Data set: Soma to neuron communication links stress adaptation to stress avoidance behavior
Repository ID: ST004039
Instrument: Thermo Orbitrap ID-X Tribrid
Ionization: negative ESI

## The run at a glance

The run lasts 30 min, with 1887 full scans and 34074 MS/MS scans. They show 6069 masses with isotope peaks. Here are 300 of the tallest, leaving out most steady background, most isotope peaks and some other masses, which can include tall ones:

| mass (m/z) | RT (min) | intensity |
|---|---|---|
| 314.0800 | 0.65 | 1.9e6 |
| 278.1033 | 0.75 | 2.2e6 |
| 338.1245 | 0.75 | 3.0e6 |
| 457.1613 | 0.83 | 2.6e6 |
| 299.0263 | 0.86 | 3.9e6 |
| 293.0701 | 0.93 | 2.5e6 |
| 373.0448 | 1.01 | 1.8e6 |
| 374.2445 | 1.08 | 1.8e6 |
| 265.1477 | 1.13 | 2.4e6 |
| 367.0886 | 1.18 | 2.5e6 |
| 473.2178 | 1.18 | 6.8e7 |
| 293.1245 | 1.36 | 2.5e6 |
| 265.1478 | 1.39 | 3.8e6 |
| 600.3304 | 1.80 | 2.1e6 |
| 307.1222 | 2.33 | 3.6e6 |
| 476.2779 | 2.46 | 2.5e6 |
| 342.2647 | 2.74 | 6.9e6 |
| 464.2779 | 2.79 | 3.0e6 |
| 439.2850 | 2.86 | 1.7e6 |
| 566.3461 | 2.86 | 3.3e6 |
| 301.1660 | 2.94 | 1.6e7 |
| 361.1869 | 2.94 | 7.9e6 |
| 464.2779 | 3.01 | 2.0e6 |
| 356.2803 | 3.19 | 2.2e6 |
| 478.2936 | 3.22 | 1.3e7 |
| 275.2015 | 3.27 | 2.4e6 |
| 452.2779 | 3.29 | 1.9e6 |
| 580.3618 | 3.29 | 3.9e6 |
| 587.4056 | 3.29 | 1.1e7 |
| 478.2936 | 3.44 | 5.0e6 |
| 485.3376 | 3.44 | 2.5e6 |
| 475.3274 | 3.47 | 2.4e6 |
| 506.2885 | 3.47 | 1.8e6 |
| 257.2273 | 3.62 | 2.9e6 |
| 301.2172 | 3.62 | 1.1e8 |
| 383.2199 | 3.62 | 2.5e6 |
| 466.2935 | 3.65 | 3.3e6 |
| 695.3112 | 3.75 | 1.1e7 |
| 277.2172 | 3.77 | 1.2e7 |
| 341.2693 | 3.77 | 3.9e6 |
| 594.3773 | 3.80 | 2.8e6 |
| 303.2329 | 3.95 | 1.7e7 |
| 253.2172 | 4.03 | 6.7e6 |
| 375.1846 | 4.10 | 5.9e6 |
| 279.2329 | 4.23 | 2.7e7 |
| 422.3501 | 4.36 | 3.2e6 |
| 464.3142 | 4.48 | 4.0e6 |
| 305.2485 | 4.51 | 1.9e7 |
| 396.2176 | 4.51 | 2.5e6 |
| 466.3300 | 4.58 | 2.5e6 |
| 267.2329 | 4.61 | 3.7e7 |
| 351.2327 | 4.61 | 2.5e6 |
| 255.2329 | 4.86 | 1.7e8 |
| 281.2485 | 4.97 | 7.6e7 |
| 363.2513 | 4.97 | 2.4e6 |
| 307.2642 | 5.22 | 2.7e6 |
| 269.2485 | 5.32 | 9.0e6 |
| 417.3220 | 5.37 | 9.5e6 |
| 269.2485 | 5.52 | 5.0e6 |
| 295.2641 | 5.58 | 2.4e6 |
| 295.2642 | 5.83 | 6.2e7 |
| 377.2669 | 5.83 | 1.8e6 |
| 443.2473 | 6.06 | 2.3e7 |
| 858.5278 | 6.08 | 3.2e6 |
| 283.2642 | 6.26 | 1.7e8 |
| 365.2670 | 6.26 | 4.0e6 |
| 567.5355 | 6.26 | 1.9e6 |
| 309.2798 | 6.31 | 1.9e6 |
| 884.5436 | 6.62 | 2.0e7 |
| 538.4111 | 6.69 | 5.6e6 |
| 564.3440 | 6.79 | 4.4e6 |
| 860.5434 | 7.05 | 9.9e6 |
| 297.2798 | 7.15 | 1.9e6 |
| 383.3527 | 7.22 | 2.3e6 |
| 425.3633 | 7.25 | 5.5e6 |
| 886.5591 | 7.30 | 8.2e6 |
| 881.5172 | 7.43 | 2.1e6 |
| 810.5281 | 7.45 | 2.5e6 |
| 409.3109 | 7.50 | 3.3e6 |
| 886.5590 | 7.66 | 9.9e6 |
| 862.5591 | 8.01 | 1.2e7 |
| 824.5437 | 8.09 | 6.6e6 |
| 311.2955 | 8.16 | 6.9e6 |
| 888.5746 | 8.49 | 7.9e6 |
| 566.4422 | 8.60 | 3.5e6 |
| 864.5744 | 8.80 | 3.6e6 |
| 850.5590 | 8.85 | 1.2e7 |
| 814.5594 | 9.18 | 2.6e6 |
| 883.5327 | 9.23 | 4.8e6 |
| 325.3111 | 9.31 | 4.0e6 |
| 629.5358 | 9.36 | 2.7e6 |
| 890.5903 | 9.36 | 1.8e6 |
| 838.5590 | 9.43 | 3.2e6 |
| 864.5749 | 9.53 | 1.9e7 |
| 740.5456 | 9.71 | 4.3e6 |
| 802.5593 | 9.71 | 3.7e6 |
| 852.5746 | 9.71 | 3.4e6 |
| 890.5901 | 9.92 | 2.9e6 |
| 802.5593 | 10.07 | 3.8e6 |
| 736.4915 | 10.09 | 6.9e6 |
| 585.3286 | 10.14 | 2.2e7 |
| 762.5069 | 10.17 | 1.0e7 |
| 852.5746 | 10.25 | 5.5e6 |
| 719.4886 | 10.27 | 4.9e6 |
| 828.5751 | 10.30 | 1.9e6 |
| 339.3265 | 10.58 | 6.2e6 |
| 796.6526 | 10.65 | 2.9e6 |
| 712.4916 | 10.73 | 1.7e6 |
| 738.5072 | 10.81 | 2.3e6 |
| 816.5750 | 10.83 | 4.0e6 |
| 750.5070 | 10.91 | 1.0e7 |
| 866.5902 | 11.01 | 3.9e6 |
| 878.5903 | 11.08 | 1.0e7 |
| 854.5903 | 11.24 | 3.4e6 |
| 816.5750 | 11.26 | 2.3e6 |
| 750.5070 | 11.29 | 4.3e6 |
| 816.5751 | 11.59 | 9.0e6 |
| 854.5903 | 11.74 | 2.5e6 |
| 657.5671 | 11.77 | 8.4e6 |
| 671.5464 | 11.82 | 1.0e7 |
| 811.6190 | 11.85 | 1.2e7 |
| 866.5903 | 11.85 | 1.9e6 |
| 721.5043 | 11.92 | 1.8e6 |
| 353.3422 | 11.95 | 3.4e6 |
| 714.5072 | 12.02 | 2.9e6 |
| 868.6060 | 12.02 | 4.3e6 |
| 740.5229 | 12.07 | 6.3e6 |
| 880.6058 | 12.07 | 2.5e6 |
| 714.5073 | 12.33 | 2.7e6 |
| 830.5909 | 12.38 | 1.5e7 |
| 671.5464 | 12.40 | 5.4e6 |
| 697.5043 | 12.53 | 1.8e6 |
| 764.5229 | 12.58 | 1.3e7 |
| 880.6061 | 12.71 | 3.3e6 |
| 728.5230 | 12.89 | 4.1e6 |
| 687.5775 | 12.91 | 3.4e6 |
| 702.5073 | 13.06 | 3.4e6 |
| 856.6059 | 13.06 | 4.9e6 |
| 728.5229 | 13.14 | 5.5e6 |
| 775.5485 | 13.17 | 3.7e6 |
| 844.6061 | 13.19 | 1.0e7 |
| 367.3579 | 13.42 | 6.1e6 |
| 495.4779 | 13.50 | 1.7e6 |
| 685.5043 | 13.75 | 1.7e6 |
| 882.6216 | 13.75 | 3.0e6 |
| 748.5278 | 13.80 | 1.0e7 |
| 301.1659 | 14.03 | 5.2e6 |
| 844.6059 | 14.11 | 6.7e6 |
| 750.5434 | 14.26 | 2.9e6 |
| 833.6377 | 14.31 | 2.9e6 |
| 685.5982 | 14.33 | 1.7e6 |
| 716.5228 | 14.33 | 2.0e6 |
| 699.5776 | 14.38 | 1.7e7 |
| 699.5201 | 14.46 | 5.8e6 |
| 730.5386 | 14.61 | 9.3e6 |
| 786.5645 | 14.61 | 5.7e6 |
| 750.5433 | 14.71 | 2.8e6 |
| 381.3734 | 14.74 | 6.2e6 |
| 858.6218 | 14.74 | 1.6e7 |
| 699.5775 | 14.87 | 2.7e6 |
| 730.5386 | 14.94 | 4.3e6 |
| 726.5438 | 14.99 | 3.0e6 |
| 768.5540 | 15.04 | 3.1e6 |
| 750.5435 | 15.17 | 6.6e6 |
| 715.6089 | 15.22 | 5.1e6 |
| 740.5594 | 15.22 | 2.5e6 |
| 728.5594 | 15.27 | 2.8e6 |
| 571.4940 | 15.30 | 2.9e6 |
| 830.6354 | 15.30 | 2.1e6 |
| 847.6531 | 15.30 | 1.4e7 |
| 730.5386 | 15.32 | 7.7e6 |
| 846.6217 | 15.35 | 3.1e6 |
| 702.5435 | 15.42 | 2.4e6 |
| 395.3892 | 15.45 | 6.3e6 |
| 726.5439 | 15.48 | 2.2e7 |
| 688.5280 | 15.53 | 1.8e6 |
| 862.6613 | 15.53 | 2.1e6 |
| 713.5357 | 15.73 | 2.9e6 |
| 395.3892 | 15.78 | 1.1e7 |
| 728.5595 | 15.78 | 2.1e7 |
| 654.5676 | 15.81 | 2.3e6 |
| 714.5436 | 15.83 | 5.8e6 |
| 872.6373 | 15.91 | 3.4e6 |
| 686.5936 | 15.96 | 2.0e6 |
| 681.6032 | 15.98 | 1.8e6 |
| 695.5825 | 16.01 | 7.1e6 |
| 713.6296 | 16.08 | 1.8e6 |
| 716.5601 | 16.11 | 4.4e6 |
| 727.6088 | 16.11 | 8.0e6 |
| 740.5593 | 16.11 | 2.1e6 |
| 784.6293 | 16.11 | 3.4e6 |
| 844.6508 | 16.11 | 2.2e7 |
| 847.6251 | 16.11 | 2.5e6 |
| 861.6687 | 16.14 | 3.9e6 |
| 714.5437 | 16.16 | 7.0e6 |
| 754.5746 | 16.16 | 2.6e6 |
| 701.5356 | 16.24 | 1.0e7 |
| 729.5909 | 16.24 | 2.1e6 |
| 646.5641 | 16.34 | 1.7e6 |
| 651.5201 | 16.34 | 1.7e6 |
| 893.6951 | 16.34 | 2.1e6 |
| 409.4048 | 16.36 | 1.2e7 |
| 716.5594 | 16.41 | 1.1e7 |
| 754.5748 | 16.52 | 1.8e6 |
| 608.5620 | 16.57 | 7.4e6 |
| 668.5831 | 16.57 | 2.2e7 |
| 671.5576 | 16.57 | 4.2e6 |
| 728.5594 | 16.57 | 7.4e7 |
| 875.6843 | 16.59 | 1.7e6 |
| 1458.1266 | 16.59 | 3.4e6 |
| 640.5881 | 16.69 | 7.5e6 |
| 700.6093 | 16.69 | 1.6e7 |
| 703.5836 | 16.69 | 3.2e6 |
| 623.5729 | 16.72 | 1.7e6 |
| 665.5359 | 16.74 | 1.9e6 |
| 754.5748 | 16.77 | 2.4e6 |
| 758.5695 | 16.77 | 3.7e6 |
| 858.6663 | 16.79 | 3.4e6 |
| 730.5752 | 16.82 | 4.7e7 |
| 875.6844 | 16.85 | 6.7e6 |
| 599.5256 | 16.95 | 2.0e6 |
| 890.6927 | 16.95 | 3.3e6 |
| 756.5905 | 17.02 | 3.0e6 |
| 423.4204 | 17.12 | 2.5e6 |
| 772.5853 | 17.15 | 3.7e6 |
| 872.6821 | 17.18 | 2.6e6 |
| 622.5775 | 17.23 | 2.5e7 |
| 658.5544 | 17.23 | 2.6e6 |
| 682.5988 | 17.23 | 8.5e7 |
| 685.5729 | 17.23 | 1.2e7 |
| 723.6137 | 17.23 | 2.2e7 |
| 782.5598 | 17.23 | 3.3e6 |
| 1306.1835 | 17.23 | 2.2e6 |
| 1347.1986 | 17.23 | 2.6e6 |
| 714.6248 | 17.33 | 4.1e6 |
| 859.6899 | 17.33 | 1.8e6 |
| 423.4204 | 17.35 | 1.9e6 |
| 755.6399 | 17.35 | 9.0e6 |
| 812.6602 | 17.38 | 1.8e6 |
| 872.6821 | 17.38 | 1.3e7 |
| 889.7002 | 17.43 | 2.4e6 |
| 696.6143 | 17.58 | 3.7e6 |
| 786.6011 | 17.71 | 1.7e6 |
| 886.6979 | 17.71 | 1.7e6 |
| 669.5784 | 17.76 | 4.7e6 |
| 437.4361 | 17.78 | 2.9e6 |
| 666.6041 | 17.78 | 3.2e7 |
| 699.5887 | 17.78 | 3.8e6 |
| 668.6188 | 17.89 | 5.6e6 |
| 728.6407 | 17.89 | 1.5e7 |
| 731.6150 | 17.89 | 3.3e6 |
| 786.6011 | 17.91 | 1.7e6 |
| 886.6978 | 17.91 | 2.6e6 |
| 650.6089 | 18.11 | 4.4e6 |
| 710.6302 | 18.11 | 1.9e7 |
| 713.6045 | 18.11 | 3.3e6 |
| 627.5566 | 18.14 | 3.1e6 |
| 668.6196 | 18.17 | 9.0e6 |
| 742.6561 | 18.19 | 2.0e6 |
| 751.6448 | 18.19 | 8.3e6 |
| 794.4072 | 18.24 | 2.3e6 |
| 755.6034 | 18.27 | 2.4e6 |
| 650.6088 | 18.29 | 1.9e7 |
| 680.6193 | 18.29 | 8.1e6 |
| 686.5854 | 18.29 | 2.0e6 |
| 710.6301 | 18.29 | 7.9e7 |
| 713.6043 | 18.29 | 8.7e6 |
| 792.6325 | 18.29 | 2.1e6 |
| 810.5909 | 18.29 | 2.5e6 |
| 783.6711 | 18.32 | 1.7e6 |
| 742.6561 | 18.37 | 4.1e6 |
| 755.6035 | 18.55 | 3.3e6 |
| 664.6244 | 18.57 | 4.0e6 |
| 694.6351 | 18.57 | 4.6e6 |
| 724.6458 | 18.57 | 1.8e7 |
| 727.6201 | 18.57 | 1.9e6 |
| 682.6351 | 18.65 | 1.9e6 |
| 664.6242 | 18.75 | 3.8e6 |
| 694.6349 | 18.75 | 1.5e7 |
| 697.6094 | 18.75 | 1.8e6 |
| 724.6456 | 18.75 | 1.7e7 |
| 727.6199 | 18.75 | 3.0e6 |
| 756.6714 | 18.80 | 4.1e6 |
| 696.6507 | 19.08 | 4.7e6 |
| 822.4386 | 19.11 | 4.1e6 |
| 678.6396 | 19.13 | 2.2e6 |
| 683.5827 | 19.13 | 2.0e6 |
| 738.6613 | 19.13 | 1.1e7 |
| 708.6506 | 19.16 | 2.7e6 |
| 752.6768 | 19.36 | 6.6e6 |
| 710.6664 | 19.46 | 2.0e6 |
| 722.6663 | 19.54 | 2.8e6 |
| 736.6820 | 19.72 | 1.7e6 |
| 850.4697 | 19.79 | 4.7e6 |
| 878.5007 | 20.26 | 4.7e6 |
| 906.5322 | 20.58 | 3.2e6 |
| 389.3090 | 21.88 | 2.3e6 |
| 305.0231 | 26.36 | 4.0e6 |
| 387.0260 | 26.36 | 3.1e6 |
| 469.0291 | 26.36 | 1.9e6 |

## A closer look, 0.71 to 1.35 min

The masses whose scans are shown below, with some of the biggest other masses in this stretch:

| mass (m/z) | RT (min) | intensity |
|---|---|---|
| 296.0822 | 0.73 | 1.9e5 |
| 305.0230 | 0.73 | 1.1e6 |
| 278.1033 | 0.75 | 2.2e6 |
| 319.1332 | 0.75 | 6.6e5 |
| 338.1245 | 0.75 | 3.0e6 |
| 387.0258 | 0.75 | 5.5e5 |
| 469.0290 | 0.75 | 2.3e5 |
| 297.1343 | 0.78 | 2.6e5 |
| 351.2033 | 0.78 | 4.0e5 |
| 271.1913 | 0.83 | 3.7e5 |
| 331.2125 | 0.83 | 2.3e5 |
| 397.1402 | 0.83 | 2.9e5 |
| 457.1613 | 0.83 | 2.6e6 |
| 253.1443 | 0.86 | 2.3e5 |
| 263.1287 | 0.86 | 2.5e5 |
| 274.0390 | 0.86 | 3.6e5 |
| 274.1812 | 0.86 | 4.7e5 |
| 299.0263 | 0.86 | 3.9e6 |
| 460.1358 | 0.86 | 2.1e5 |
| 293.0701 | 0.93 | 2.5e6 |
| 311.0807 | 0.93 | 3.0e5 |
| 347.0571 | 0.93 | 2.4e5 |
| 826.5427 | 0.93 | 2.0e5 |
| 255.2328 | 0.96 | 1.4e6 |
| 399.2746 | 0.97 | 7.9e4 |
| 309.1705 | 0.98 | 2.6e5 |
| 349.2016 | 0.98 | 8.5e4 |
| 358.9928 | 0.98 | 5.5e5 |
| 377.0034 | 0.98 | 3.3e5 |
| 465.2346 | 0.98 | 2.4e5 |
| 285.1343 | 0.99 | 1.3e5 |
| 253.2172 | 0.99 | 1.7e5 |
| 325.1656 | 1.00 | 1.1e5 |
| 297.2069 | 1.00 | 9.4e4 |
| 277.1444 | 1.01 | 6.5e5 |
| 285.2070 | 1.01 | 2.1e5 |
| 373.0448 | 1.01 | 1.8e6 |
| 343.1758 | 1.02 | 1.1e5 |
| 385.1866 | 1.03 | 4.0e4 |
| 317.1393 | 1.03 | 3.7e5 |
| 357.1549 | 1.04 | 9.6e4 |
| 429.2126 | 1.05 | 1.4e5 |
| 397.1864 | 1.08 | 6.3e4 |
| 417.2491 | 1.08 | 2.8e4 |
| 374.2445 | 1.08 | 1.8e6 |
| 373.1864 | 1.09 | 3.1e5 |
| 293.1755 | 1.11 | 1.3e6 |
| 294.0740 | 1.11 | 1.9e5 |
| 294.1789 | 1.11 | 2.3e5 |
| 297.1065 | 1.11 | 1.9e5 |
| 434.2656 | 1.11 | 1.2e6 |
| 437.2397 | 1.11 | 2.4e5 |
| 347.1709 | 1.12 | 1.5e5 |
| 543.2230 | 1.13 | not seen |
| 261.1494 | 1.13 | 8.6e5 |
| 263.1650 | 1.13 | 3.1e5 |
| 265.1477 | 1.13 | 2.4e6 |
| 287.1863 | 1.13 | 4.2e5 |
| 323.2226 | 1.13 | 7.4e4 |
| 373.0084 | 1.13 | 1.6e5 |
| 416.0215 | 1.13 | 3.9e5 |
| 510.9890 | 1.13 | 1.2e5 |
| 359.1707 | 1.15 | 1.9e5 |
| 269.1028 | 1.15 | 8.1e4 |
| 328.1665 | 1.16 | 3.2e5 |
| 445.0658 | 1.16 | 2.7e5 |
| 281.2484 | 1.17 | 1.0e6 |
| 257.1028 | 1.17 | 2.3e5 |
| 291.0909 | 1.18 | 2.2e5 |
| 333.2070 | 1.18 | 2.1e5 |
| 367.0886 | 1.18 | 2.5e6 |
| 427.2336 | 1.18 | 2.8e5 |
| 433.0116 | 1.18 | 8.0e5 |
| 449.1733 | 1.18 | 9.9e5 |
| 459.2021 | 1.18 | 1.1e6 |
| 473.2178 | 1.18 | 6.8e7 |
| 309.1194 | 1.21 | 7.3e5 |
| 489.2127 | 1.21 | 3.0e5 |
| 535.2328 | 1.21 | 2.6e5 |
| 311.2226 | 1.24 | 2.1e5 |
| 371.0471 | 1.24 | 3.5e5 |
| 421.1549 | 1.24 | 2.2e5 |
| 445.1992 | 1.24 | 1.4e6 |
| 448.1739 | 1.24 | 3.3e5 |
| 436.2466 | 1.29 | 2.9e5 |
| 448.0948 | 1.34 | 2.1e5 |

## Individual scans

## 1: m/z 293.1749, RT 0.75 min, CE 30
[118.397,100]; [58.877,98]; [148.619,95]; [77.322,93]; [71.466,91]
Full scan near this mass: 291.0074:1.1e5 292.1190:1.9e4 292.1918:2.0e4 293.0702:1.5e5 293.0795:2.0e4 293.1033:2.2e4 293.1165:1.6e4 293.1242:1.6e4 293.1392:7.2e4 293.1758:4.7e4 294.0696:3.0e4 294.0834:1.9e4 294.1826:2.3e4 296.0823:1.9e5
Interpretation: The ion is C17H25O4-. This scan alone may not settle the call. The spectrum may be mixed.

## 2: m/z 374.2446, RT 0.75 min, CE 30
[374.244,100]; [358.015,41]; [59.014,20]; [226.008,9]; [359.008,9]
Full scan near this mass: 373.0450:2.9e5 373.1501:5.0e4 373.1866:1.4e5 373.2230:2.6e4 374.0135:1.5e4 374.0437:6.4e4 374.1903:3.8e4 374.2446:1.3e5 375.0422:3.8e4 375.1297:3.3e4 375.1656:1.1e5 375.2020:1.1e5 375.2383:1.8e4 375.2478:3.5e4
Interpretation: Tentative composition C21H32N3O3-. This ion alone may not settle the call. The spectrum may be mixed.

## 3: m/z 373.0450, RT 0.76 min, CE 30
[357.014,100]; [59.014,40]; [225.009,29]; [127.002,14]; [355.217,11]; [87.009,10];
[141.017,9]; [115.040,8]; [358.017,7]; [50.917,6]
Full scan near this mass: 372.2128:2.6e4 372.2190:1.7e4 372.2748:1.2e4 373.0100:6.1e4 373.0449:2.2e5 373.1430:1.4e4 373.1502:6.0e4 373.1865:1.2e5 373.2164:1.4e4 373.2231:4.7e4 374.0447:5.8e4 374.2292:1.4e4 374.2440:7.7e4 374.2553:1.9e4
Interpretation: Unassigned. The spectrum may be mixed.

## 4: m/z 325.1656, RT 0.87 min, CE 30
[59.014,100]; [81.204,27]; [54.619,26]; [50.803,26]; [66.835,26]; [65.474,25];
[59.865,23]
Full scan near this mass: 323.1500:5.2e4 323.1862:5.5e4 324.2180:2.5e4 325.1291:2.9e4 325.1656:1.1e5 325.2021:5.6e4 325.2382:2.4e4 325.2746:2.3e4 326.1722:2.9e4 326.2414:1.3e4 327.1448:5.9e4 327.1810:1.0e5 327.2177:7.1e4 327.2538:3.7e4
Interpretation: Tentative composition C17H25O6-. This scan alone may not settle the call. The spectrum may be mixed.

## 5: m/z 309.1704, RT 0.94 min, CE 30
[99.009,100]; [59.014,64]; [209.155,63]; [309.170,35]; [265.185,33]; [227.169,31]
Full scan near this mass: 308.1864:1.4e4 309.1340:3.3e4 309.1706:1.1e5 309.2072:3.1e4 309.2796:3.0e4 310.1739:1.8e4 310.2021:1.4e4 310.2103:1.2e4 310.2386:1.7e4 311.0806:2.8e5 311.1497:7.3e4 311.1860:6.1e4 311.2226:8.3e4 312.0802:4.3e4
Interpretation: Tentative composition C17H25O5-. (p = 0.54).
Peak formulas, by exact mass: 59.014 = C2H3O2-; 99.009 = C4H3O3-; 209.155 = C13H21O2-; 309.170 = precursor

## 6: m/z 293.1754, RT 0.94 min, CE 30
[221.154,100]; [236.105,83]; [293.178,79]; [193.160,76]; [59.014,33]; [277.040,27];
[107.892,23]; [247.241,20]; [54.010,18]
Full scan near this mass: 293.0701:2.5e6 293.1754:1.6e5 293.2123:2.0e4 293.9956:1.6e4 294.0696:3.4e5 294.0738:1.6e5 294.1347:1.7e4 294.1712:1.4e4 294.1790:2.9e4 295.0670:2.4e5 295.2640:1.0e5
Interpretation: Likely formula C17H26O4 ([M-H]-, ion C17H25O4-). (p = 0.89) The spectrum may be mixed.
Peak formulas, by exact mass: 59.014 = C2H3O2-; 193.160 = C13H21O-; 221.154 = C14H21O2-; 236.105 = C13H16O4-•; 293.178 = precursor

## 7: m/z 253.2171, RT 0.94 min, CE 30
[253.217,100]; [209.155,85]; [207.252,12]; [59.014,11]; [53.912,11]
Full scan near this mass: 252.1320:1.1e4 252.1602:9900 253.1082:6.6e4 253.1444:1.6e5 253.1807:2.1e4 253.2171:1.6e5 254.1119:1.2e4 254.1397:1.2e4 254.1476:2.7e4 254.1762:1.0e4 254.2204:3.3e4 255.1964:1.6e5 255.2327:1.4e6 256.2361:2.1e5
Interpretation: Likely formula C16H30O2 ([M-H]-, ion C16H29O2-). (p = 0.75) The spectrum may be mixed.
Peak formulas, by exact mass: 59.014 = C2H3O2-; 209.155 = C13H21O2-; 253.217 = precursor

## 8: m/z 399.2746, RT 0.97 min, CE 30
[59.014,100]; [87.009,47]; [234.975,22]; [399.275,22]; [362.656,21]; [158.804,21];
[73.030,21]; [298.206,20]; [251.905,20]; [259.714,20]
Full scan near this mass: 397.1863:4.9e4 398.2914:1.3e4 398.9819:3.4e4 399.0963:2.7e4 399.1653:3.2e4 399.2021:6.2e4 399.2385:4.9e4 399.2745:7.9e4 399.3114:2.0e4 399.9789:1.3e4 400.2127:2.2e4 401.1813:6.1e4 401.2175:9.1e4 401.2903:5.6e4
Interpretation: The ion is C22H39O6-. This scan alone may not settle the call. (p = 0.96) The spectrum may be mixed.
Peak formulas, by exact mass: 59.014 = C2H3O2-; 73.030 = C3H5O2-; 87.009 = C3H3O3-; 399.275 = precursor

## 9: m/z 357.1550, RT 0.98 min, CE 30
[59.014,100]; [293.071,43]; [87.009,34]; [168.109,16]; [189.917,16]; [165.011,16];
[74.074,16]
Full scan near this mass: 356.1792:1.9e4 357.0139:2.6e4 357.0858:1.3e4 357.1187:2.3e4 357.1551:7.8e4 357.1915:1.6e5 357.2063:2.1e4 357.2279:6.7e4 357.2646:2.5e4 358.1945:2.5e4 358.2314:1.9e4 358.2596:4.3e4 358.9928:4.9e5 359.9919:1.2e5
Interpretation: Tentative composition C17H25O8-. (p = 0.65) The spectrum may be mixed.
Peak formulas, by exact mass: 59.014 = C2H3O2-; 87.009 = C3H3O3-

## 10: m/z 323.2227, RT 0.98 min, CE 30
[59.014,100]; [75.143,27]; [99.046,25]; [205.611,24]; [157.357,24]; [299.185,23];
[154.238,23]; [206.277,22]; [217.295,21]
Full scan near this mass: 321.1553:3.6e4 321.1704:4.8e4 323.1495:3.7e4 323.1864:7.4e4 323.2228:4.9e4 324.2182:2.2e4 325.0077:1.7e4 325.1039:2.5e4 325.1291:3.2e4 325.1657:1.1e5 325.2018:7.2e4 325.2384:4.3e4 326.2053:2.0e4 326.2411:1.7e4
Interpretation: Tentative composition C19H31O4-. Some main peaks are unassigned, so the spectrum may be mixed. The spectrum may be mixed.

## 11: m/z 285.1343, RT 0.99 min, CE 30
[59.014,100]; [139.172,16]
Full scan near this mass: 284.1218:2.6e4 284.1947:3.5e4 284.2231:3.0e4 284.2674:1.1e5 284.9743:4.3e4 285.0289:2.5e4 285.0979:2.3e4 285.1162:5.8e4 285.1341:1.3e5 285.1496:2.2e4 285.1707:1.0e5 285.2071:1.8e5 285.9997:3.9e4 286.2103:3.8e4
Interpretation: Tentative composition C14H21O6-. This scan alone may not settle the call. (p = 0.88) The spectrum may be mixed.
Peak formulas, by exact mass: 59.014 = C2H3O2-

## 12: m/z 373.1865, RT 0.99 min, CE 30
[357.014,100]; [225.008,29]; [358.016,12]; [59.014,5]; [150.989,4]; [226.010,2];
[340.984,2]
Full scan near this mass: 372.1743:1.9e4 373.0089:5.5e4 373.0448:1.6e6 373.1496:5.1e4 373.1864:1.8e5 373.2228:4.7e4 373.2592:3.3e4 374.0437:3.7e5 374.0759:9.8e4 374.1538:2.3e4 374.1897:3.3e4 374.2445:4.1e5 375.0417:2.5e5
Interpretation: Tentative composition C18H29O8-. This ion alone may not settle the call. Some main peaks are unassigned, so the spectrum may be mixed. The spectrum may be mixed.

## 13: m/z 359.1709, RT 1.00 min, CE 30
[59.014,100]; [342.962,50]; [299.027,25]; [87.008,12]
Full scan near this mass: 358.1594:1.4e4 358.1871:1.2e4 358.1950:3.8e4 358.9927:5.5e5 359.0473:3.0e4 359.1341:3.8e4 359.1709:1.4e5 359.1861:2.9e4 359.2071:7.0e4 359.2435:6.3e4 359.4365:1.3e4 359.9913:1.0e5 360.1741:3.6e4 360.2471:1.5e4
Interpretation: The ion is C17H27O8-. This scan alone may not settle the call. (p = 0.97) The spectrum may be mixed.
Peak formulas, by exact mass: 59.014 = C2H3O2-; 87.008 = C3H3O3-

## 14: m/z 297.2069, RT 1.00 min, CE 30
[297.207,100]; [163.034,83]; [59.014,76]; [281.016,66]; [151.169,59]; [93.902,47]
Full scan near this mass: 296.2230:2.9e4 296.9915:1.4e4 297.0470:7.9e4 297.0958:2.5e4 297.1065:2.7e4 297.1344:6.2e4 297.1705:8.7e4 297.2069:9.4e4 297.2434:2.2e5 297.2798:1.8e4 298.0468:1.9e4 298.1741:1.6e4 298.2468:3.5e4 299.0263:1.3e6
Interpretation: Tentative composition C17H29O4-. The spectrum may be mixed.

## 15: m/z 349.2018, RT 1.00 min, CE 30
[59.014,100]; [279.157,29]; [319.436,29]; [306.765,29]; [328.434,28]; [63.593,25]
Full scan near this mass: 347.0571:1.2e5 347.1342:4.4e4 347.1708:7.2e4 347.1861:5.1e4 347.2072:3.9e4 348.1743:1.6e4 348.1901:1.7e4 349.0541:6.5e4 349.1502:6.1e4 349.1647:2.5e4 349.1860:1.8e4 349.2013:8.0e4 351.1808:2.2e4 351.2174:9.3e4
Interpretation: The ion is C20H29O5-. Some main peaks are unassigned, so the spectrum may be mixed. The spectrum may be mixed.

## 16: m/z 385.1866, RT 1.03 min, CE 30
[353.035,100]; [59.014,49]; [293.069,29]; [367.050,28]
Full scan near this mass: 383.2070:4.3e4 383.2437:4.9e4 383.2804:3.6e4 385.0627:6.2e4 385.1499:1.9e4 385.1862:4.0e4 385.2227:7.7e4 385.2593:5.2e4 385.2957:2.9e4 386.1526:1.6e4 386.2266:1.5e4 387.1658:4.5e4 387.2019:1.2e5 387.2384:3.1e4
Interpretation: Tentative composition C19H29O8-. This ion alone may not settle the call. Some main peaks are unassigned, so the spectrum may be mixed. The spectrum may be mixed.

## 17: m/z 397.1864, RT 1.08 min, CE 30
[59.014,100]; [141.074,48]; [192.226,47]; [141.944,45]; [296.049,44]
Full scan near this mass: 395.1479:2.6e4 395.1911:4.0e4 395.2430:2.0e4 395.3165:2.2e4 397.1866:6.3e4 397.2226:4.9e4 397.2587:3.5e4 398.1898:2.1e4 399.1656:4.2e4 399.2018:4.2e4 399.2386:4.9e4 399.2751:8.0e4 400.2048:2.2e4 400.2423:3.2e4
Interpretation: Tentative composition C20H29O8-. This ion alone may not settle the call. Some main peaks are unassigned, so the spectrum may be mixed. The spectrum may be mixed.

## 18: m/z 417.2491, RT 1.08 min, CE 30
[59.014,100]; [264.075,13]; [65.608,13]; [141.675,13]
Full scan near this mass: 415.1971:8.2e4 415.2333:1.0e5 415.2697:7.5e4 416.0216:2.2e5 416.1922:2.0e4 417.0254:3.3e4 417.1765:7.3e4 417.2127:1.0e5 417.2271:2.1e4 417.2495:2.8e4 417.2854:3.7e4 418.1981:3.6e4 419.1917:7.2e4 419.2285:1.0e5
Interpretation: The ion is C21H37O8-. This scan alone may not settle the call. (p = 0.94) The spectrum may be mixed.
Peak formulas, by exact mass: 59.014 = C2H3O2-

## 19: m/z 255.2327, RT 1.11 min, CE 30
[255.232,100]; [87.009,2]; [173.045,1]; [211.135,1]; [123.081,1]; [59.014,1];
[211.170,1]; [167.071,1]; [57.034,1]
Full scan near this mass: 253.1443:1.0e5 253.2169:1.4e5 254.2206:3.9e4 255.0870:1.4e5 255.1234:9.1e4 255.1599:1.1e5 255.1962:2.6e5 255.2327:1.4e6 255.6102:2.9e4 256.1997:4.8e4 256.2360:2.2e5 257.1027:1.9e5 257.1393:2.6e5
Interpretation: Likely formula C16H32O2 ([M-H]-, ion C16H31O2-).

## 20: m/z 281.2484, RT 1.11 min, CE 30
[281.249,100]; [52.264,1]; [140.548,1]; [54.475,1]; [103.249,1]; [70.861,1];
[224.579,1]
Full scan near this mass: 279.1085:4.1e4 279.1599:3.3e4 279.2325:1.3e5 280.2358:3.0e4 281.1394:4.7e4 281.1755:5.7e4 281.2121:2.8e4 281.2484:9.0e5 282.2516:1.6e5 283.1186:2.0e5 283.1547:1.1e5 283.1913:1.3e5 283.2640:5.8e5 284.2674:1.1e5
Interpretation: Tentative composition C18H33O2-. This scan alone may not settle the call.

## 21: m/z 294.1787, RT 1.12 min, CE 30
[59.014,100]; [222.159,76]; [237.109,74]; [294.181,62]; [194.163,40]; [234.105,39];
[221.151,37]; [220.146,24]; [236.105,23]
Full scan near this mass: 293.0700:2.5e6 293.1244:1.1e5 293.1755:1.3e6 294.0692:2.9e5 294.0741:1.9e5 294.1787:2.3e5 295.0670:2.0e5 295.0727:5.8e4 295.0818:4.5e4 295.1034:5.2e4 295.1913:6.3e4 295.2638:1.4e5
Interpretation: The ion is C17H25O4-. The selected precursor is its M+1 isotope peak. The spectrum may be mixed.

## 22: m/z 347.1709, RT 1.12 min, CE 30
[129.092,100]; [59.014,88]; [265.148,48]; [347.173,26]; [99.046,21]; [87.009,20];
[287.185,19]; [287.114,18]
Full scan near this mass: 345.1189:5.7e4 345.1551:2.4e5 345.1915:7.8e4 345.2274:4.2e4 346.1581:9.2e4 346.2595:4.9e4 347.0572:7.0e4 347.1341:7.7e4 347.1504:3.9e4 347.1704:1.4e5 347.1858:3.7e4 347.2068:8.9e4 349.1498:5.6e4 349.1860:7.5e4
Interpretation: Tentative composition C16H27O8-. (p = 0.62) The spectrum may be mixed.
Peak formulas, by exact mass: 59.014 = C2H3O2-; 87.009 = C3H3O3-; 99.046 = C5H7O2-; 129.092 = C7H13O2-; 287.114 = C13H19O7-; 347.173 = precursor

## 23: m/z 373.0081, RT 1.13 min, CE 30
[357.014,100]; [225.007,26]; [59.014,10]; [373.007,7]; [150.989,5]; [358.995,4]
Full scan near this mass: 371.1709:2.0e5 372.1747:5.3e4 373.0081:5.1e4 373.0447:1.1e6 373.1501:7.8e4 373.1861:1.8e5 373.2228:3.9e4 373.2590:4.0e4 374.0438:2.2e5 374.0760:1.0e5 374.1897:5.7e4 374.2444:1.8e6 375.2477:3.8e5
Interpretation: Tentative formulas, best first: C10H13O13S-, score 0.13. The spectrum may be mixed.

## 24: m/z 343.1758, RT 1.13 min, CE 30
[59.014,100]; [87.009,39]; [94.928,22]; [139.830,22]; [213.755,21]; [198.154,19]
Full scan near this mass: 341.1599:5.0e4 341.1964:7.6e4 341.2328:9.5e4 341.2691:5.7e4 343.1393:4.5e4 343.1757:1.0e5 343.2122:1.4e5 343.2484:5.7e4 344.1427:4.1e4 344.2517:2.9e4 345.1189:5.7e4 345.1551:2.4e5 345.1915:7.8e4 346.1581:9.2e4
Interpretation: Tentative composition C17H27O7-. (p = 0.80) The spectrum may be mixed.
Peak formulas, by exact mass: 59.014 = C2H3O2-; 87.009 = C3H3O3-

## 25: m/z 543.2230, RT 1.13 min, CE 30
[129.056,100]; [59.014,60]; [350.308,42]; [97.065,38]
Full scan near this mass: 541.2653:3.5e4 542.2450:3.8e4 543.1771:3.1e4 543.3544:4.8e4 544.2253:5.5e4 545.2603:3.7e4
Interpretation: Tentative composition C29H35O10-. (p = 0.64).
Peak formulas, by exact mass: 59.014 = C2H3O2-; 97.065 = C6H9O-; 129.056 = C6H9O3-
Possible structures for C28H34O8 [M+HCOO]- (probability): 7Alpha-Obacunyl Acetate, CC(=O)OC1CC2C(C)(C)OC(=O)C=CC2(C)C2CCC3(C)C(c4ccoc4)OC(=O)C4OC43C12C (18%); other (82%)

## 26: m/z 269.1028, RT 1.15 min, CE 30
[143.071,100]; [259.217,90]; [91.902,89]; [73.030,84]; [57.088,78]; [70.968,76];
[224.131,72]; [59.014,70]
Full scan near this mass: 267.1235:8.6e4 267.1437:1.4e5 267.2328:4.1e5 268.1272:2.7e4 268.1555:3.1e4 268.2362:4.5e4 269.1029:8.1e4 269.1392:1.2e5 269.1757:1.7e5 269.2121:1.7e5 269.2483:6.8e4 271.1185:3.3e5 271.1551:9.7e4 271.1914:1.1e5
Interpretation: Tentative composition C13H17O6-. The spectrum may be mixed.

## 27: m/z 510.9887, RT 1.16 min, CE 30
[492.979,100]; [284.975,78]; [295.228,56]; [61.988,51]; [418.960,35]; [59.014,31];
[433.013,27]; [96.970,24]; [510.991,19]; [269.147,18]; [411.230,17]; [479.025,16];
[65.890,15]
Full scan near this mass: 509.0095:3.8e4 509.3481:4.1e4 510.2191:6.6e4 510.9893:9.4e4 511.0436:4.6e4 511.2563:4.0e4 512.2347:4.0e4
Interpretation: Reads as inorganic or metal-containing ion. This scan alone may not settle the call. (p = 0.78) The spectrum may be mixed.

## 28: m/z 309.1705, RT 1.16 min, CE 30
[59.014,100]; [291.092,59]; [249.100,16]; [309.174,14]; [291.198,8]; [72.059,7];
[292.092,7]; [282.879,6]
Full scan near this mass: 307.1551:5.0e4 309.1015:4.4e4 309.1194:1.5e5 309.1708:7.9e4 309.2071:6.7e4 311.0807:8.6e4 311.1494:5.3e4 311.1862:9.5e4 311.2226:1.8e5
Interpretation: Tentative composition C17H25O5-. (p = 0.69) The spectrum may be mixed.
Peak formulas, by exact mass: 59.014 = C2H3O2-; 309.174 = precursor

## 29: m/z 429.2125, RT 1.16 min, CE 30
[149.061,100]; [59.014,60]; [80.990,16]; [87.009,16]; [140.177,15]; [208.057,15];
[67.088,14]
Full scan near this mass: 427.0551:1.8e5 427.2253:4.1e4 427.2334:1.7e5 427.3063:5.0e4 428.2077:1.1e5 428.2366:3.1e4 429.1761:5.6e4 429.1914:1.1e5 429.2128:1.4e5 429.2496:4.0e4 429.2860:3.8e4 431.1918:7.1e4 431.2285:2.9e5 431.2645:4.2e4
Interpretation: The ion is C21H33O9-. This scan alone may not settle the call. (p = 0.92) The spectrum may be mixed.
Peak formulas, by exact mass: 59.014 = C2H3O2-; 87.009 = C3H3O3-; 149.061 = C9H9O2-

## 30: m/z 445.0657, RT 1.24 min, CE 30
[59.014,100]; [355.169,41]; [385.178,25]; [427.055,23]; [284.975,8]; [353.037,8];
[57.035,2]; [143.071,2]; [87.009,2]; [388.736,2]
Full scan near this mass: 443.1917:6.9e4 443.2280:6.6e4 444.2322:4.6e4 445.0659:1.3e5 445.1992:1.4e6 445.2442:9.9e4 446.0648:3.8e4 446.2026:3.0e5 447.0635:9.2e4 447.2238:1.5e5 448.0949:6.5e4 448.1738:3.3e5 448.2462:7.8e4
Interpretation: Unassigned. The spectrum may be mixed.

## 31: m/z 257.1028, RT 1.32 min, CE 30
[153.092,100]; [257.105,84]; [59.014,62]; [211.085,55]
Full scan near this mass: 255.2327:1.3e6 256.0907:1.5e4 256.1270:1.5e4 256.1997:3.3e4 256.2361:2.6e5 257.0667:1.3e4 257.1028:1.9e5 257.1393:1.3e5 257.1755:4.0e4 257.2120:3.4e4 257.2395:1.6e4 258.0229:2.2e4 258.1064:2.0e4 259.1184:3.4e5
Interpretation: The ion is C12H17O6-. (p = 0.98).
Peak formulas, by exact mass: 59.014 = C2H3O2-; 153.092 = C9H13O2-; 257.105 = precursor
Possible structures for C12H18O6 [M-H]- (probability): COC(=O)CC(CC=C(C)C)(OC(C)=O)C(=O)O (9%); 2-(2-acetyloxyethyl)cyclohexane-1,4-dicarboxylic acid, CC(=O)OCCC1CC(C(=O)O)CCC1C(=O)O (5%); other (86%)

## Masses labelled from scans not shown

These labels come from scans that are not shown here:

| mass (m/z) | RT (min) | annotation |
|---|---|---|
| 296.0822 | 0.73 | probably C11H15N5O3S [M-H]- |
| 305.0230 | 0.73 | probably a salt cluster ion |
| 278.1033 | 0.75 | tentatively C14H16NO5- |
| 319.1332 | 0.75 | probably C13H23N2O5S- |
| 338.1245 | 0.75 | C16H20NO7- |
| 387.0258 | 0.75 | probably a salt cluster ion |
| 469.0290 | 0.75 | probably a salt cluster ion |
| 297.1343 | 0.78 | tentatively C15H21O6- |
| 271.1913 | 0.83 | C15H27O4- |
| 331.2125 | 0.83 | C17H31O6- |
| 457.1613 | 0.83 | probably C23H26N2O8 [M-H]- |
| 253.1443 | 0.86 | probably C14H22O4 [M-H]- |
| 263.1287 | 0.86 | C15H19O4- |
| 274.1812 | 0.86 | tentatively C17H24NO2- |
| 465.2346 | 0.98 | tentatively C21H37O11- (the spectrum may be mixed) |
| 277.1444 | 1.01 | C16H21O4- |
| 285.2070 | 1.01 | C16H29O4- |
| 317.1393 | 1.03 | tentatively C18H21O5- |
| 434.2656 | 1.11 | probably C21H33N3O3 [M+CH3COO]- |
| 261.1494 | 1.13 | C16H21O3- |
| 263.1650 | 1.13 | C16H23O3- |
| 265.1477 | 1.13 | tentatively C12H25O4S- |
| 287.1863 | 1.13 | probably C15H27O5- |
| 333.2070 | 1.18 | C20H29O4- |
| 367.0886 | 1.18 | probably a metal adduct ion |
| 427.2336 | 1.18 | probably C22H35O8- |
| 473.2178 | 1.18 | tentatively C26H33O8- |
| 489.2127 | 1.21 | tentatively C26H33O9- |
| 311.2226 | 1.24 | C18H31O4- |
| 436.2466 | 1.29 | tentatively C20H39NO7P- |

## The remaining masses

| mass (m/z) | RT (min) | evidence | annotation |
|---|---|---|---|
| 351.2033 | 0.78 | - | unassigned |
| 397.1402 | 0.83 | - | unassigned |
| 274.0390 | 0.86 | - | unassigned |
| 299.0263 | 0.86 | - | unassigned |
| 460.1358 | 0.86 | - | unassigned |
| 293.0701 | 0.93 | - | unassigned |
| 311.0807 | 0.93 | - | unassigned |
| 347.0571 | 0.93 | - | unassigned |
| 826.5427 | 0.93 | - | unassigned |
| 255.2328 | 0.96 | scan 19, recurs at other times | probably C16H32O2 [M-H]- (perhaps background, or a peak's tail) |
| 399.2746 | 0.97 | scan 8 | probably C22H39O6- (the spectrum may be mixed) |
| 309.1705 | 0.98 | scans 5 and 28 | tentatively C17H25O5- |
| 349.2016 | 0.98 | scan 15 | probably C20H29O5- (the spectrum may be mixed) |
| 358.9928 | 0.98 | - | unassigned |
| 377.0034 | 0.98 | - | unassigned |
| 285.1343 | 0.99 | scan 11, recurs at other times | tentatively C14H21O6- (the spectrum may be mixed) (perhaps background, or a peak's tail) |
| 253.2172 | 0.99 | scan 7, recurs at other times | probably C16H30O2 [M-H]- (the spectrum may be mixed) (perhaps background, or a peak's tail) |
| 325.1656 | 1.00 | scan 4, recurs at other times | tentatively C17H25O6- (the spectrum may be mixed) (perhaps background, or a peak's tail) |
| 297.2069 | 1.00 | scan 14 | tentatively C17H29O4- (the spectrum may be mixed) |
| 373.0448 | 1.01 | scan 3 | unassigned |
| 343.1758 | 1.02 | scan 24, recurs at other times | tentatively C17H27O7- (the spectrum may be mixed) (perhaps background, or a peak's tail) |
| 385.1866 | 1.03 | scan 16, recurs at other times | tentatively C19H29O8- (the spectrum may be mixed) (perhaps background, or a peak's tail) |
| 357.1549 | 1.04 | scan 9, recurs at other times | tentatively C17H25O8- (the spectrum may be mixed) (perhaps background, or a peak's tail) |
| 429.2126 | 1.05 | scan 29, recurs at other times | probably C21H33O9- (the spectrum may be mixed) (perhaps background, or a peak's tail) |
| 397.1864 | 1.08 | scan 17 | tentatively C20H29O8- (the spectrum may be mixed) |
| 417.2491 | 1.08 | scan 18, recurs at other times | probably C21H37O8- (the spectrum may be mixed) (perhaps background, or a peak's tail) |
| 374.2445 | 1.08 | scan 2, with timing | probably [M-H]- of the molecule that gives 434.2656 (C21H33N3O3) |
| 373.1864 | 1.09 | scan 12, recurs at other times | tentatively C18H29O8- (the spectrum may be mixed) (perhaps background, or a peak's tail) |
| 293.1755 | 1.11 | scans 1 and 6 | probably C17H26O4 [M-H]- (the spectrum may be mixed) |
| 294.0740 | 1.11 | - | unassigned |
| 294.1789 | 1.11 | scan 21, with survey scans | probably an isotope peak of 293.1755 |
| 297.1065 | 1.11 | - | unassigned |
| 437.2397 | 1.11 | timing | probably [M+NO3]- of the molecule that gives 434.2656 (C21H33N3O3) |
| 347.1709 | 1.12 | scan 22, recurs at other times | tentatively C16H27O8- (the spectrum may be mixed) (perhaps background, or a peak's tail) |
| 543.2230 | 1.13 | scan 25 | tentatively C29H35O10- (not in the survey scan, so doubtful) |
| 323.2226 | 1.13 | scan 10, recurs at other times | tentatively C19H31O4- (the spectrum may be mixed) (perhaps background, or a peak's tail) |
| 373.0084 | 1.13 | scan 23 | unassigned |
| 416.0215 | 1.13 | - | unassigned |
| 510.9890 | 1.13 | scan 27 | probably an inorganic or metal-containing ion |
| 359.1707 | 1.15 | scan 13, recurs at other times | probably C17H27O8- (the spectrum may be mixed) (perhaps background, or a peak's tail) |
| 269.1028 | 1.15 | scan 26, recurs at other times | tentatively C13H17O6- (the spectrum may be mixed) (perhaps background, or a peak's tail) |
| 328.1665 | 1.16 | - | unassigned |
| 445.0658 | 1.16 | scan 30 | unassigned |
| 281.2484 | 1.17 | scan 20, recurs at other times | tentatively C18H33O2- (perhaps background, or a peak's tail) |
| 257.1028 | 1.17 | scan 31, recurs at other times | C12H17O6- (perhaps background, or a peak's tail) |
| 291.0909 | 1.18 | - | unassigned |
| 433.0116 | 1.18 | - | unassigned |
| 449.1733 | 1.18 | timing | probably [M+Cl]- of the molecule that gives 473.2178 (tentatively C24H30O6) |
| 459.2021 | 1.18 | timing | probably [M+HCOO]- of the molecule that gives 473.2178 (tentatively C24H30O6) |
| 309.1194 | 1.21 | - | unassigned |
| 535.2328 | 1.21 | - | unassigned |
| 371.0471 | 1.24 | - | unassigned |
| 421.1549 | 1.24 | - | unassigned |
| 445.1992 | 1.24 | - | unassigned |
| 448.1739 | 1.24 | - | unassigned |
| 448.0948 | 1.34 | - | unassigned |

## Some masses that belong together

- At 1.11 min, 3 masses probably come from one molecule, C21H33N3O3: 434.2656 [M+CH3COO]-, 374.2445 [M-H]- and 437.2397 [M+NO3]-.
- At 1.18 min, 3 masses probably come from one molecule, C24H30O6: 473.2178 [M+CH3COO]-, 459.2021 [M+HCOO]- and 449.1733 [M+Cl]-.